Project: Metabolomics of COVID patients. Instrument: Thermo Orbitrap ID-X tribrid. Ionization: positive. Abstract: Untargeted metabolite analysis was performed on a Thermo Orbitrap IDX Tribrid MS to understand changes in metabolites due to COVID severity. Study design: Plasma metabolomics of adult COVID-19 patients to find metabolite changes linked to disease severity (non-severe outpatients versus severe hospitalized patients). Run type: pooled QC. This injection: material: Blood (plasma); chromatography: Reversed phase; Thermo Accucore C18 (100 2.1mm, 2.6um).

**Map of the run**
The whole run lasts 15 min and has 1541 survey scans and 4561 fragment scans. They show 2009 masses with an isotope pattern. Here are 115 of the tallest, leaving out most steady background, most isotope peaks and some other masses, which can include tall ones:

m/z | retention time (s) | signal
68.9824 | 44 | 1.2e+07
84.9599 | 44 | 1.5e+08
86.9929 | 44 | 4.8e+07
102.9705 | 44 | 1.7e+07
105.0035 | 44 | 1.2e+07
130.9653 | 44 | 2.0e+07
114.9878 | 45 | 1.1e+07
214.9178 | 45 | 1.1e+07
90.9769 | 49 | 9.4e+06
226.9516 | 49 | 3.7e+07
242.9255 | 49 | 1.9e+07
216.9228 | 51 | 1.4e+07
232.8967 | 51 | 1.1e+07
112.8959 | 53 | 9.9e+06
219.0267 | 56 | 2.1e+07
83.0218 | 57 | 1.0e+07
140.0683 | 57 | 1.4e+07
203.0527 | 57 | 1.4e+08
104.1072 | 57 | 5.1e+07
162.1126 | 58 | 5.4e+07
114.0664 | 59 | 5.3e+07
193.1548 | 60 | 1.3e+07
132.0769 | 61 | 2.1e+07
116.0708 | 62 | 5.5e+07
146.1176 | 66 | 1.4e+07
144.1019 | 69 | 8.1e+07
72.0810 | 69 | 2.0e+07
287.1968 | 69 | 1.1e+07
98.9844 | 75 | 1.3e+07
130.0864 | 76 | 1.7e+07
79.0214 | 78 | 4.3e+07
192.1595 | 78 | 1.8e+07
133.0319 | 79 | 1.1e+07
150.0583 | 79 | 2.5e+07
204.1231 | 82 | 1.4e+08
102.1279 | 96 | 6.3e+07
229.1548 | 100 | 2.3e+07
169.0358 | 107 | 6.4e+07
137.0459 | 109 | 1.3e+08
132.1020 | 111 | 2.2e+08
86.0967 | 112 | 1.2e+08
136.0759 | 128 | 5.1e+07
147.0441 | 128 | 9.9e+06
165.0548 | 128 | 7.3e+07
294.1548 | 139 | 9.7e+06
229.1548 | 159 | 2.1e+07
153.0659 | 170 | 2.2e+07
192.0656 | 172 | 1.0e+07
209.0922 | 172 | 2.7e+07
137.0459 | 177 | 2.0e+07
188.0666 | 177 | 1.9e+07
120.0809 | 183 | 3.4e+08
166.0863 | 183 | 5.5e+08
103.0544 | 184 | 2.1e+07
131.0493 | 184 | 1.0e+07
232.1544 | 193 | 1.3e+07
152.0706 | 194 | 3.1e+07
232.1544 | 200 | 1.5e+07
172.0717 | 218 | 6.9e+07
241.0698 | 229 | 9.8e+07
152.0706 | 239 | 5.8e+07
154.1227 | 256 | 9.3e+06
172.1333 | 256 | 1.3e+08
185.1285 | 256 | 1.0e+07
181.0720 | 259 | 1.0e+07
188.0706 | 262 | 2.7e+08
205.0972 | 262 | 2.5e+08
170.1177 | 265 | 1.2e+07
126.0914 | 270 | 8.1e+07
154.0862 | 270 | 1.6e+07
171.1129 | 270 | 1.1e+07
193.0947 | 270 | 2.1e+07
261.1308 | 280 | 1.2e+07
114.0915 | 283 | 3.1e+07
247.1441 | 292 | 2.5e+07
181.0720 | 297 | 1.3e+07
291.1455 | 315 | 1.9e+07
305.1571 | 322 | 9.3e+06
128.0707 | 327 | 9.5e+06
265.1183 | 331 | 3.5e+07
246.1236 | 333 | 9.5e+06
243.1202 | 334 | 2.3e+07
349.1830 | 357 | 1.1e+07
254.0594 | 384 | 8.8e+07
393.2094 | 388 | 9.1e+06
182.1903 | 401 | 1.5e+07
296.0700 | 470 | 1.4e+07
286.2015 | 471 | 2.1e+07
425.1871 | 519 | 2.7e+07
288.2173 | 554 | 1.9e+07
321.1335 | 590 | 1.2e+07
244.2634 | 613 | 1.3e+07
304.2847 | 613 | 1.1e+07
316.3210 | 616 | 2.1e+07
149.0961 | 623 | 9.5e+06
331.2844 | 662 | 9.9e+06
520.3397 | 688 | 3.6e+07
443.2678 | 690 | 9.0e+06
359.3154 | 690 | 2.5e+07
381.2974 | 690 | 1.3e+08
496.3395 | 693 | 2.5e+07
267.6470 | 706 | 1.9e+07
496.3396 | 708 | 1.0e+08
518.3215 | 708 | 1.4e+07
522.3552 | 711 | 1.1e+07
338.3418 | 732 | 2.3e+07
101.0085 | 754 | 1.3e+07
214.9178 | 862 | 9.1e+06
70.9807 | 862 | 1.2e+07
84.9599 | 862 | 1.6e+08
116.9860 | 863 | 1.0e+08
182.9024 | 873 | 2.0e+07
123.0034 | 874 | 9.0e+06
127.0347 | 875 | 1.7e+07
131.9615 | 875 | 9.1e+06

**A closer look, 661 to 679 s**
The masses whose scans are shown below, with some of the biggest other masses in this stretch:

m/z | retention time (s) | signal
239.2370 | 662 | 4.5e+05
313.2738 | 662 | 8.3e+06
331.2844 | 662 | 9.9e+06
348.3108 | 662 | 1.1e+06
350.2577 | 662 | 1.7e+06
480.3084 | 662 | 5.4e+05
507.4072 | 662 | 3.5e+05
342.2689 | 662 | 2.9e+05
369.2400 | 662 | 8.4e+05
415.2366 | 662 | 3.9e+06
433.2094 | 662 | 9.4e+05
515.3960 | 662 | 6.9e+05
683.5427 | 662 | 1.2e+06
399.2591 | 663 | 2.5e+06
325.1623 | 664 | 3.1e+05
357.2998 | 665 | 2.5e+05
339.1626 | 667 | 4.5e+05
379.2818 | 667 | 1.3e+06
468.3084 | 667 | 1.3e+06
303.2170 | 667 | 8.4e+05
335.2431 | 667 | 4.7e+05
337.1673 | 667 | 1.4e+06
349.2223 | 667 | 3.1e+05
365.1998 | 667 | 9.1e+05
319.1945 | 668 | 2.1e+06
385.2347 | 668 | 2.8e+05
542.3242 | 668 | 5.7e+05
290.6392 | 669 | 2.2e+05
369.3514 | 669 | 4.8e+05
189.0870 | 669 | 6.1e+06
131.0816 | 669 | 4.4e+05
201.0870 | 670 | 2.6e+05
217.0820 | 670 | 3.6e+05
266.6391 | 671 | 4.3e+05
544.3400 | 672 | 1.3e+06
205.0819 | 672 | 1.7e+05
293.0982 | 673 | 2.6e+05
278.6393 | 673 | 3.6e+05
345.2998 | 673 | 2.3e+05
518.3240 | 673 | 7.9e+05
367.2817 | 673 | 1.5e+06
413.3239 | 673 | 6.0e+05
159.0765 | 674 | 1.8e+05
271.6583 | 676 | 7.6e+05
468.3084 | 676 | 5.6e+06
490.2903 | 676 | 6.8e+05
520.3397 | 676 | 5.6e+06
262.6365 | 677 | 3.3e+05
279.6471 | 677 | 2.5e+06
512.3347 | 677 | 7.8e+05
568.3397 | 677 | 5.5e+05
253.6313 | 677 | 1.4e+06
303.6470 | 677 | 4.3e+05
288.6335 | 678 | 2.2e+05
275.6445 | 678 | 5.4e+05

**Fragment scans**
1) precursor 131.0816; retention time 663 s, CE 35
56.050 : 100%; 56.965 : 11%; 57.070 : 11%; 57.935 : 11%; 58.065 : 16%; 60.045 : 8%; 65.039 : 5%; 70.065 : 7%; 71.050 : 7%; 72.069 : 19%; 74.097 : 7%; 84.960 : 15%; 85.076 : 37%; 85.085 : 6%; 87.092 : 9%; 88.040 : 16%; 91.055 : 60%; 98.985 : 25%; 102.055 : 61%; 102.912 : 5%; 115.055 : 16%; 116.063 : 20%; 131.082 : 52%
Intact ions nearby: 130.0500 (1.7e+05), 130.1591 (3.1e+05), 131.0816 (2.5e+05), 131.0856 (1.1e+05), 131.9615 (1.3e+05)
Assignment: C5H11N2O2+; most likely C5H10N2O2 as [M+H]+. No structure assigned. Class: Carboxylic acids and derivatives.
Peak assignments:
  56.050: C3H6N+ loss of C2H5NO2
  57.070: C4H9+ loss of CH2N2O2
  58.065: C3H8N+ loss of C2H3NO2
  60.045: C2H6NO+ loss of C3H5NO
  70.065: C4H8N+ loss of CH3NO2
  71.050: C4H7O+ loss of CH4N2O
  85.076: C4H9N2+ loss of CH2O2
  87.092: C4H11N2+ loss of CO2
  88.040: C3H6NO2+ loss of C2H5N
  102.055: C4H8NO2+ loss of CH3N
  131.082: C5H11N2O2+ precursor
Possible structures for C5H10N2O2 [M+H]+ (probability):
  2-imidazolidin-1-ylacetic acid, O=C(O)CN1CCNC1, p=33%
  piperazine-2-carboxylic acid, O=C(O)C1CNCCN1, p=7%
  none of these, p=60%

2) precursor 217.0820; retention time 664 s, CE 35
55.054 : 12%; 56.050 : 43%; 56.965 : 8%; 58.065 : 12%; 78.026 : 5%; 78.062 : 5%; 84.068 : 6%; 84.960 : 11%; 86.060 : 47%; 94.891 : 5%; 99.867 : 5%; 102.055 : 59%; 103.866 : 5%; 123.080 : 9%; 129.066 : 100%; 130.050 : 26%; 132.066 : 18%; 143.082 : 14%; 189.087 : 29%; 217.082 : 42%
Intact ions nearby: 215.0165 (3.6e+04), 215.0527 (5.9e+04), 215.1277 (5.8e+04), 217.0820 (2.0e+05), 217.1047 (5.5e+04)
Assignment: Ion formula C8H13N2O5+; adduct and structure open.
Peak assignments:
  55.054: C4H7+
  56.050: C3H6N+
  58.065: C3H8N+
  86.060: C4H8NO+
  102.055: C4H8NO2+
  129.066: C5H9N2O2+ loss of C3H4O3
  130.050: C5H8NO3+ loss of C3H5NO2
  132.066: C5H10NO3+ loss of C3H3NO2
  143.082: C6H11N2O2+ loss of C2H2O3
  189.087: C7H13N2O4+ loss of CO
  217.082: C8H13N2O5+ precursor

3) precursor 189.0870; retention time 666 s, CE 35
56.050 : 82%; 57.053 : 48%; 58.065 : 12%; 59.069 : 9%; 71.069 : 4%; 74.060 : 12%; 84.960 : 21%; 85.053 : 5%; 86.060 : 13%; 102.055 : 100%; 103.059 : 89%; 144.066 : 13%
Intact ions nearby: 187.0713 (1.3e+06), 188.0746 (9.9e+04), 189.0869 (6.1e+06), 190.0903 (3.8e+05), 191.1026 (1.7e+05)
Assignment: Ion formula C7H13N2O4+; adduct and structure open.
Peak assignments:
  56.050: C3H6N+
  58.065: C3H8N+
  74.060: C3H8NO+
  86.060: C4H8NO+
  102.055: C4H8NO2+ loss of C3H5NO2
  144.066: C6H10NO3+ loss of CH3NO

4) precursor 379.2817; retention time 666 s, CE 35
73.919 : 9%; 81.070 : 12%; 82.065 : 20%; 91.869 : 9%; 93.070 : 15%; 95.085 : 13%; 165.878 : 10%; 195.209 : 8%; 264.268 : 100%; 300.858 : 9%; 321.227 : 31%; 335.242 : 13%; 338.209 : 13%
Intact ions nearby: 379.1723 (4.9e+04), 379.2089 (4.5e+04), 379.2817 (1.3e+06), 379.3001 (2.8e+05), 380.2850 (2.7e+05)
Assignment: Ion formula C21H40NaO4+; adduct and structure open. Another ion of the same compound would help confirm this.

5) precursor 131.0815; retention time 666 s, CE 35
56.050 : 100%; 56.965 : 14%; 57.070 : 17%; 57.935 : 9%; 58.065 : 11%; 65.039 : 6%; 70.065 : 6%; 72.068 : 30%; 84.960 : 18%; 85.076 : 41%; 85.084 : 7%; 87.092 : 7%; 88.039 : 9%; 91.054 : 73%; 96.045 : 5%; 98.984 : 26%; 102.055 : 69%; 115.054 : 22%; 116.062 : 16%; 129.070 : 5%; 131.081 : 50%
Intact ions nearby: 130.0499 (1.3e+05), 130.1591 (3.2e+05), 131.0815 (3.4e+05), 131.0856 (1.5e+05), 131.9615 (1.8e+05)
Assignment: C5H11N2O2+; most likely C5H10N2O2 as [M+H]+. No structure assigned. Class: Carboxylic acids and derivatives.
Peak assignments:
  56.050: C3H6N+ loss of C2H5NO2
  57.070: C4H9+ loss of CH2N2O2
  58.065: C3H8N+ loss of C2H3NO2
  70.065: C4H8N+ loss of CH3NO2
  85.076: C4H9N2+ loss of CH2O2
  87.092: C4H11N2+ loss of CO2
  88.039: C3H6NO2+ loss of C2H5N
  96.045: C5H6NO+ loss of H2O + NH3
  102.055: C4H8NO2+ loss of CH3N
  131.081: C5H11N2O2+ precursor
Possible structures for C5H10N2O2 [M+H]+ (probability):
  2-imidazolidin-1-ylacetic acid, O=C(O)CN1CCNC1, p=33%
  piperazine-2-carboxylic acid, O=C(O)C1CNCCN1, p=7%
  none of these, p=60%

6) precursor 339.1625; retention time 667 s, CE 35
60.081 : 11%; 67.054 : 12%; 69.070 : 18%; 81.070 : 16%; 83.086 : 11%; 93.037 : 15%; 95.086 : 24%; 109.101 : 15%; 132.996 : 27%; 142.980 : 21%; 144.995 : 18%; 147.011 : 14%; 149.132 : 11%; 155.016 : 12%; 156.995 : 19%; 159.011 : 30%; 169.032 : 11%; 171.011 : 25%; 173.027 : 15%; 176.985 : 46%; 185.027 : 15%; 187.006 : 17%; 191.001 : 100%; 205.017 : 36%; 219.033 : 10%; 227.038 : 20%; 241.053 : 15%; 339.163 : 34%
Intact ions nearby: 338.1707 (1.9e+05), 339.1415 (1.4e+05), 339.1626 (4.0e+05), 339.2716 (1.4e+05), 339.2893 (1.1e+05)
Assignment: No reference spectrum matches. No formula scored well. By mass alone: 149.132 C11H17+, 109.101 C8H13+, 95.086 C7H11+, 83.086 C6H11+, 81.070 C6H9+, 69.070 C5H9+, 67.054 C5H7+, 60.081 C3H10N+. The spectrum may be mixed.

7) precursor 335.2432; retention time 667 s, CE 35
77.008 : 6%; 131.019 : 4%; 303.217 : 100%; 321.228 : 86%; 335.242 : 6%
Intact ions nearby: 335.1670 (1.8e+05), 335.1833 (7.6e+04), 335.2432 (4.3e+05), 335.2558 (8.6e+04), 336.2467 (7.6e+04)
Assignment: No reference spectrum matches. Formula candidates: C17H35O6+, score 0.79. The first would be C17H34O6 as [M+H]+. Assuming C17H35O6+: fragments: 321.228 C16H33O6+, 303.217 C16H31O5+. Precursor loses CH4O to 303.217.

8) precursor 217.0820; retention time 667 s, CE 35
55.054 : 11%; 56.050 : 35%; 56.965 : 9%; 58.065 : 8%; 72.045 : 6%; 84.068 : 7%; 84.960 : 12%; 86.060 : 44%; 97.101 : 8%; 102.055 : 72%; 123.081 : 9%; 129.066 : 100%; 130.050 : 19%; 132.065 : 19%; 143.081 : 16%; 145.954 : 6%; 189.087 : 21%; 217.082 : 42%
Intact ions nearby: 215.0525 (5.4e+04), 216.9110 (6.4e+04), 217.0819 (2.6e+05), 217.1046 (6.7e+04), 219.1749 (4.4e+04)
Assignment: Ion formula C8H13N2O5+; adduct and structure open. Class: Carboxylic acids and derivatives.
Peak assignments:
  55.054: C4H7+
  56.050: C3H6N+
  58.065: C3H8N+
  72.045: C3H6NO+
  86.060: C4H8NO+
  97.101: C7H13+
  102.055: C4H8NO2+
  129.066: C5H9N2O2+ loss of C3H4O3
  130.050: C5H8NO3+ loss of C3H5NO2
  132.065: C5H10NO3+ loss of C3H3NO2
  143.081: C6H11N2O2+ loss of C2H2O3
  189.087: C7H13N2O4+ loss of CO
  217.082: C8H13N2O5+ precursor

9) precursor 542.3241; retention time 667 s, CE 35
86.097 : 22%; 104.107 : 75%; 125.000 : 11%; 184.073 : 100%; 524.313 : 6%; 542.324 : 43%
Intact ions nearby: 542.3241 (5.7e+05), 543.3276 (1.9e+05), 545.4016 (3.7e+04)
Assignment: Level 3: LPC 20:5 | C28H48NO7P | [M+H]+.
Peak assignments:
  86.097: C5H12N+
  104.107: C5H14NO+
  125.000: C2H6O4P+
  184.073: C5H15NO4P+
  524.313: C28H47NO6P+ loss of H2O
  542.324: C28H49NO7P+ precursor

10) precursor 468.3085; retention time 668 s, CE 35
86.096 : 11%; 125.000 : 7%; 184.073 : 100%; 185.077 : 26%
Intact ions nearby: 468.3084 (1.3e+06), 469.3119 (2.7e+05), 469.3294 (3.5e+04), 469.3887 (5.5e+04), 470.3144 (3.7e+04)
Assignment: Ion formula C22H47NO7P+; adduct and structure open. Class: Glycerophospholipids.
Peak assignments:
  86.096: C5H12N+
  125.000: C2H6O4P+
  184.073: C5H15NO4P+

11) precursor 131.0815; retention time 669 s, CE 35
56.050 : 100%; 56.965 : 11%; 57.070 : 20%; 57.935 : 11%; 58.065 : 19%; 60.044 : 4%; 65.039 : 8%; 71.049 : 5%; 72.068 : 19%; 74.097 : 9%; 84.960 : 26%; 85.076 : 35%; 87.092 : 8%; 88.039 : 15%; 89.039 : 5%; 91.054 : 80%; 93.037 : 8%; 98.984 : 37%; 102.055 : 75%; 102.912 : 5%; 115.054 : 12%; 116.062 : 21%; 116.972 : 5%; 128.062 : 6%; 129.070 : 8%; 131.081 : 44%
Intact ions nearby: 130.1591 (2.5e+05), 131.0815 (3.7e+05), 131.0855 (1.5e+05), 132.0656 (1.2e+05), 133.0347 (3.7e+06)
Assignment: C5H11N2O2+; most likely C5H10N2O2 as [M+H]+. No structure assigned. Class: Carboxylic acids and derivatives.
Peak assignments:
  56.050: C3H6N+ loss of C2H5NO2
  57.070: C4H9+ loss of CH2N2O2
  58.065: C3H8N+ loss of C2H3NO2
  60.044: C2H6NO+ loss of C3H5NO
  71.049: C4H7O+ loss of CH4N2O
  85.076: C4H9N2+ loss of CH2O2
  87.092: C4H11N2+ loss of CO2
  88.039: C3H6NO2+ loss of C2H5N
  102.055: C4H8NO2+ loss of CH3N
  131.081: C5H11N2O2+ precursor
Possible structures for C5H10N2O2 [M+H]+ (probability):
  2-imidazolidin-1-ylacetic acid, O=C(O)CN1CCNC1, p=33%
  piperazine-2-carboxylic acid, O=C(O)C1CNCCN1, p=7%
  none of these, p=60%

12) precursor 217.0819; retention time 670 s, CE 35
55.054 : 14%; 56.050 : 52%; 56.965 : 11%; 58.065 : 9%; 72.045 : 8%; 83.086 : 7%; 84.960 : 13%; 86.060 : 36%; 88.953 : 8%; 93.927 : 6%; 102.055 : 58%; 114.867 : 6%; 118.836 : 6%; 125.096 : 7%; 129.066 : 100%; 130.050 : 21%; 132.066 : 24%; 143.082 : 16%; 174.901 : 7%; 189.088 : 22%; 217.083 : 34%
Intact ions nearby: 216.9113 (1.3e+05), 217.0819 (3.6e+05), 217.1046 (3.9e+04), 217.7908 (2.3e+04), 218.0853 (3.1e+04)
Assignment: Ion formula C8H13N2O5+; adduct and structure open. Class: Carboxylic acids and derivatives.
Peak assignments:
  55.054: C4H7+
  56.050: C3H6N+
  58.065: C3H8N+
  72.045: C3H6NO+
  83.086: C6H11+
  86.060: C4H8NO+
  102.055: C4H8NO2+
  129.066: C5H9N2O2+ loss of C3H4O3
  130.050: C5H8NO3+ loss of C3H5NO2
  132.066: C5H10NO3+ loss of C3H3NO2
  143.082: C6H11N2O2+ loss of C2H2O3
  189.088: C7H13N2O4+ loss of CO
  217.083: C8H13N2O5+ precursor

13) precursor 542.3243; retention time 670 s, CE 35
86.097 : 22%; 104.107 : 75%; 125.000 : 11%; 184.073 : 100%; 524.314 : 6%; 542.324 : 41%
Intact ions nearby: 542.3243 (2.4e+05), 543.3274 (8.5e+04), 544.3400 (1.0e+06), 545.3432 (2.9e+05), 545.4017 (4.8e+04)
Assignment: Lipid: LPC 20:5 (C28H48NO7P, [M+H]+).
Peak assignments:
  86.097: C5H12N+
  104.107: C5H14NO+
  125.000: C2H6O4P+
  184.073: C5H15NO4P+
  524.314: C28H47NO6P+ loss of H2O
  542.324: C28H49NO7P+ precursor

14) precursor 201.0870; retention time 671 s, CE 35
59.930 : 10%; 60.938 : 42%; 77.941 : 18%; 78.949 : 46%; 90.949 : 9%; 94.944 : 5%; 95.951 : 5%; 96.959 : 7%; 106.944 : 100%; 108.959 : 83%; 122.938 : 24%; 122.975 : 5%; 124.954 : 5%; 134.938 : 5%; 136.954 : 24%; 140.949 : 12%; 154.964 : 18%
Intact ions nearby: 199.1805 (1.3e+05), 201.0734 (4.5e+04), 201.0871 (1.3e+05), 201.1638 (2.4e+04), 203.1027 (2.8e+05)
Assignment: Reads as inorganic or metal-containing ion.

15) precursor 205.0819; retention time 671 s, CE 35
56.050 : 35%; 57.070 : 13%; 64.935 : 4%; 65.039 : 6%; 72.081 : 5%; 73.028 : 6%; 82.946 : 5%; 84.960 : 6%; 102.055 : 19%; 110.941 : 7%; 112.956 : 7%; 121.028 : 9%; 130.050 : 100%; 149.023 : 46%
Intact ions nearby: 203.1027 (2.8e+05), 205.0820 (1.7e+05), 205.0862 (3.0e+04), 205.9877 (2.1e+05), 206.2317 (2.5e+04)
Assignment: C7H13N2O5+; most likely C7H12N2O5 as [M+H]+. No structure assigned. Class: Carboxylic acids and derivatives.
Peak assignments:
  56.050: C3H6N+
  57.070: C4H9+
  65.039: C5H5+
  72.081: C4H10N+
  73.028: C3H5O2+
  102.055: C4H8NO2+
  130.050: C5H8NO3+ loss of C2H5NO2
Possible structures for C7H12N2O5 [M+H]+ (probability):
  O=CN(CCNCC(=O)O)CC(=O)O (in silico), p=18%
  glycyl-glutamate, NCC(=O)NC(CCC(=O)O)C(=O)O, p=4%
  none of these, p=78%

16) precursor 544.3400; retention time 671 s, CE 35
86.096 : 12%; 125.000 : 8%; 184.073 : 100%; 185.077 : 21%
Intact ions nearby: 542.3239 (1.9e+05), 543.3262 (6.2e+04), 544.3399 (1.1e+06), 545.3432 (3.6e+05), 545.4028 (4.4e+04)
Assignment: lysophosphatidylcholine; LPC 20:4; C28H50NO7P; [M+H]+.
Peak assignments:
  86.096: C5H12N+
  125.000: C2H6O4P+
  184.073: C5H15NO4P+

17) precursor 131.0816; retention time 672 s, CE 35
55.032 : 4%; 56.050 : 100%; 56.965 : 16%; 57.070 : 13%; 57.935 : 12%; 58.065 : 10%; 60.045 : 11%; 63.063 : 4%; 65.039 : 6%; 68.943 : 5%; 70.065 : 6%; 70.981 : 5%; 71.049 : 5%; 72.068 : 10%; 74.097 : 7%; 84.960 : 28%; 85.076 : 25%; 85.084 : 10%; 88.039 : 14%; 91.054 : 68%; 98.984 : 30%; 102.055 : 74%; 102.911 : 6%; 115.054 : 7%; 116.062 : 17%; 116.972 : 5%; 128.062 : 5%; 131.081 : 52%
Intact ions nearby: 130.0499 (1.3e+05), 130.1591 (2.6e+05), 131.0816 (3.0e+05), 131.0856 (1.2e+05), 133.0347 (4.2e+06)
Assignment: C5H11N2O2+; most likely C5H10N2O2 as [M+H]+. No structure assigned. Class: Carboxylic acids and derivatives.
Peak assignments:
  56.050: C3H6N+ loss of C2H5NO2
  57.070: C4H9+ loss of CH2N2O2
  58.065: C3H8N+ loss of C2H3NO2
  60.045: C2H6NO+ loss of C3H5NO
  70.065: C4H8N+ loss of CH3NO2
  71.049: C4H7O+ loss of CH4N2O
  85.076: C4H9N2+ loss of CH2O2
  88.039: C3H6NO2+ loss of C2H5N
  102.055: C4H8NO2+ loss of CH3N
  131.081: C5H11N2O2+ precursor
Possible structures for C5H10N2O2 [M+H]+ (probability):
  2-imidazolidin-1-ylacetic acid, O=C(O)CN1CCNC1, p=33%
  piperazine-2-carboxylic acid, O=C(O)C1CNCCN1, p=7%
  none of these, p=60%

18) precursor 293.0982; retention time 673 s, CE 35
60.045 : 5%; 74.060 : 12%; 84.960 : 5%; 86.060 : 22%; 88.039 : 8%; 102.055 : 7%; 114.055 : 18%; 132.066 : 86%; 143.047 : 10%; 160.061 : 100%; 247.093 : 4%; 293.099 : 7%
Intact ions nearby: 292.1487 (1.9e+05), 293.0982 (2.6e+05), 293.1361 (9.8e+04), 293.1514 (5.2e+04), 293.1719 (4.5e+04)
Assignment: Level 2: EDTA | C10H16N2O8 | [M+H]+ | O=C(O)CN(CCN(CC(=O)O)CC(=O)O)CC(=O)O. Belongs to Organic acids and derivatives / Carboxylic acids and derivatives.
Peak assignments:
  60.045: C2H6NO+
  74.060: C3H8NO+
  86.060: C4H8NO+
  88.039: C3H6NO2+
  102.055: C4H8NO2+
  114.055: C5H8NO2+
  132.066: C5H10NO3+
  160.061: C6H10NO4+ (piece *CCN(CC(=O)O)CC(=O)O)
  247.093: C9H15N2O6+ loss of CH2O2
  293.099: C10H17N2O8+ precursor

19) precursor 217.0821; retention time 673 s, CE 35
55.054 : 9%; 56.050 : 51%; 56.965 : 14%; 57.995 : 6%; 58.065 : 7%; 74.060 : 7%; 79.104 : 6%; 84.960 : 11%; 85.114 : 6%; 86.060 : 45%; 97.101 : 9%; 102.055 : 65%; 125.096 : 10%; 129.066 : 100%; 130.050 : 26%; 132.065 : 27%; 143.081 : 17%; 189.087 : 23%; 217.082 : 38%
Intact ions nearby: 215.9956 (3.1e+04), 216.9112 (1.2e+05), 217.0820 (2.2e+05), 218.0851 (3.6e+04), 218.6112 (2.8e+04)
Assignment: Ion formula C8H13N2O5+; adduct and structure open. Class: Carboxylic acids and derivatives.
Peak assignments:
  55.054: C4H7+
  56.050: C3H6N+
  58.065: C3H8N+
  74.060: C3H8NO+
  86.060: C4H8NO+
  97.101: C7H13+
  102.055: C4H8NO2+
  129.066: C5H9N2O2+ loss of C3H4O3
  130.050: C5H8NO3+ loss of C3H5NO2
  132.065: C5H10NO3+ loss of C3H3NO2
  143.081: C6H11N2O2+ loss of C2H2O3
  189.087: C7H13N2O4+ loss of CO
  217.082: C8H13N2O5+ precursor

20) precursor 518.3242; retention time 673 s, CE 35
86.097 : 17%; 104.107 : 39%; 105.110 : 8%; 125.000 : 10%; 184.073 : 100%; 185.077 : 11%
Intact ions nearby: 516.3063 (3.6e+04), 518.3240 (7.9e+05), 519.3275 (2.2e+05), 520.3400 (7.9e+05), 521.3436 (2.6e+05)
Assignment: lysophosphatidylcholine; LPC 18:3; C26H48NO7P; [M+H]+.
Peak assignments:
  86.097: C5H12N+
  104.107: C5H14NO+
  125.000: C2H6O4P+
  184.073: C5H15NO4P+

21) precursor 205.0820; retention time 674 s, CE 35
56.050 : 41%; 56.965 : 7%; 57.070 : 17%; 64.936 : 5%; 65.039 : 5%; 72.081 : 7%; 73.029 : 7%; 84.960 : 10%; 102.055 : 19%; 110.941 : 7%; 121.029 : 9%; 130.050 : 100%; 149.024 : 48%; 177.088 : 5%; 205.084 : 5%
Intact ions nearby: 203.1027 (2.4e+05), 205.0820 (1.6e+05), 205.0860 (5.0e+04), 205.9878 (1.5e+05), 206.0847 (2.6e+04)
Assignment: C7H13N2O5+; most likely C7H12N2O5 as [M+H]+. No structure assigned. Class: Carboxylic acids and derivatives.
Peak assignments:
  56.050: C3H6N+
  57.070: C4H9+
  65.039: C5H5+
  72.081: C4H10N+
  73.029: C3H5O2+
  102.055: C4H8NO2+
  130.050: C5H8NO3+ loss of C2H5NO2
  177.088: C6H13N2O4+ loss of CO
  205.084: C7H13N2O5+ precursor
Possible structures for C7H12N2O5 [M+H]+ (probability):
  O=CN(CCNCC(=O)O)CC(=O)O (in silico), p=18%
  glycyl-glutamate, NCC(=O)NC(CCC(=O)O)C(=O)O, p=4%
  none of these, p=78%

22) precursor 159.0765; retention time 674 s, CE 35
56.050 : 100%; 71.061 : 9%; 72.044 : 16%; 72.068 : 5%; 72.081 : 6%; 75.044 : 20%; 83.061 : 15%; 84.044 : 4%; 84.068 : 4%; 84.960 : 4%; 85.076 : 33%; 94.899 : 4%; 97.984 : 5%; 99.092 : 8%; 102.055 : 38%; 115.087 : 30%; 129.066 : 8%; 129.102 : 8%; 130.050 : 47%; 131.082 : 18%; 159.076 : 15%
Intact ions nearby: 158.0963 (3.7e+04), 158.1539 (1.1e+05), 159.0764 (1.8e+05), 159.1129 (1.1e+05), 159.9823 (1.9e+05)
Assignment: Ion formula C6H11N2O3+; adduct and structure open.
Peak assignments:
  56.050: C3H6N+
  71.061: C3H7N2+ loss of C3H4O3
  72.044: C3H6NO+ loss of C3H5NO2
  72.081: C4H10N+ loss of C2HNO3
  75.044: C3H7O2+ loss of C3H4N2O
  83.061: C4H7N2+ loss of C2H4O3
  84.044: C4H6NO+ loss of C2H5NO2
  85.076: C4H9N2+ loss of C2H2O3
  102.055: C4H8NO2+ loss of C2H3NO
  115.087: C5H11N2O+ loss of CO2
  129.066: C5H9N2O2+ loss of CH2O
  130.050: C5H8NO3+ loss of CH3N
  131.082: C5H11N2O2+ loss of CO
  159.076: C6H11N2O3+ precursor

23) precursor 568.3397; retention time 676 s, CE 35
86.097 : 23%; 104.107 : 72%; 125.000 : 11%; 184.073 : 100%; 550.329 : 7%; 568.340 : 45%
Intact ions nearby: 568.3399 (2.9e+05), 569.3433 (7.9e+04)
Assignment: [M+H]+ of LPC 22:6, C30H50NO7P (rule-based lipid annotation).
Peak assignments:
  86.097: C5H12N+
  104.107: C5H14NO+
  125.000: C2H6O4P+
  184.073: C5H15NO4P+
  550.329: C30H49NO6P+ loss of H2O
  568.340: C30H51NO7P+ precursor

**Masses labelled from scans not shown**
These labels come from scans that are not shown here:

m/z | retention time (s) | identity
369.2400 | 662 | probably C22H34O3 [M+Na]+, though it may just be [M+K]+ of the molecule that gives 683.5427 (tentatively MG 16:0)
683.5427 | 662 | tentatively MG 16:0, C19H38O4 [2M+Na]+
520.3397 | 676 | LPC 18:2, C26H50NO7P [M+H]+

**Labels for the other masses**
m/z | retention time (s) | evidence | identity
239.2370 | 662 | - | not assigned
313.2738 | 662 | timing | probably [M+H-H2O]+ of the molecule that gives 683.5427 (tentatively MG 16:0)
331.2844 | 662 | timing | probably [M+H]+ of the molecule that gives 683.5427 (tentatively MG 16:0)
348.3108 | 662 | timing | probably [M+NH4]+ of the molecule that gives 683.5427 (tentatively MG 16:0)
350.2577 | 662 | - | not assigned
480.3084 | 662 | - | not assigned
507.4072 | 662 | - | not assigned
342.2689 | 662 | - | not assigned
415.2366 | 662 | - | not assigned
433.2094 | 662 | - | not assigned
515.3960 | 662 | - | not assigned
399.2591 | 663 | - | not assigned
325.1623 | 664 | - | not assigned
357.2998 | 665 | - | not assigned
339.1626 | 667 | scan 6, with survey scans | probably an isotope peak of 337.1673
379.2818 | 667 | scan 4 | probably C21H40NaO4+
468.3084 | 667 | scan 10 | C22H47NO7P+
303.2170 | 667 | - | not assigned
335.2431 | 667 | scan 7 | not assigned
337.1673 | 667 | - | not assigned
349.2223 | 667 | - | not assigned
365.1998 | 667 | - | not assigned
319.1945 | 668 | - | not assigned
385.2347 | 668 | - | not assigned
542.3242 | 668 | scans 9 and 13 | LPC 20:5, C28H48NO7P [M+H]+
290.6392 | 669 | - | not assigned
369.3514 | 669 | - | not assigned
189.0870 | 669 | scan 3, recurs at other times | C7H13N2O4+ (perhaps background, or a peak's tail)
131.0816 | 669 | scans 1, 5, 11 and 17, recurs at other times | probably C5H10N2O2 [M+H]+ (perhaps background, or a peak's tail)
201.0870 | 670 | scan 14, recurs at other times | probably an inorganic or metal-containing ion (perhaps background, or a peak's tail)
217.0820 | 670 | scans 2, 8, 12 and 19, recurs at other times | C8H13N2O5+ (perhaps background, or a peak's tail)
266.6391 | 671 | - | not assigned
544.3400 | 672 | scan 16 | LPC 20:4, C28H50NO7P [M+H]+
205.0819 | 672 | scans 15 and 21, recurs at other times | probably C7H12N2O5 [M+H]+ (perhaps background, or a peak's tail)
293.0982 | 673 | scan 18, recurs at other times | putatively EDTA, C10H16N2O8 [M+H]+, usually a lab contaminant (perhaps background, or a peak's tail)
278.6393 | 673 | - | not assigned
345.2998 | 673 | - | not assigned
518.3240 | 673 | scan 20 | LPC 18:3, C26H48NO7P [M+H]+
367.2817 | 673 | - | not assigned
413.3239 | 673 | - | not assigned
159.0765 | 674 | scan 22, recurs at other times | C6H11N2O3+ (perhaps background, or a peak's tail)
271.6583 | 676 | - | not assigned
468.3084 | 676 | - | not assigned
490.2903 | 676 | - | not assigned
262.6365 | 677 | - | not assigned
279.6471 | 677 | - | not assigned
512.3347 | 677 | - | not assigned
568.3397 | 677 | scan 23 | LPC 22:6, C30H50NO7P [M+H]+
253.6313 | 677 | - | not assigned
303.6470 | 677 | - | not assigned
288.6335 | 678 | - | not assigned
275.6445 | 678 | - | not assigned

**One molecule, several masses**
- At 662 s, 4 masses probably come from one molecule, tentatively MG 16:0 (C19H38O4): 683.5427 [2M+Na]+, 331.2844 [M+H]+, 348.3108 [M+NH4]+ and 313.2738 [M+H-H2O]+.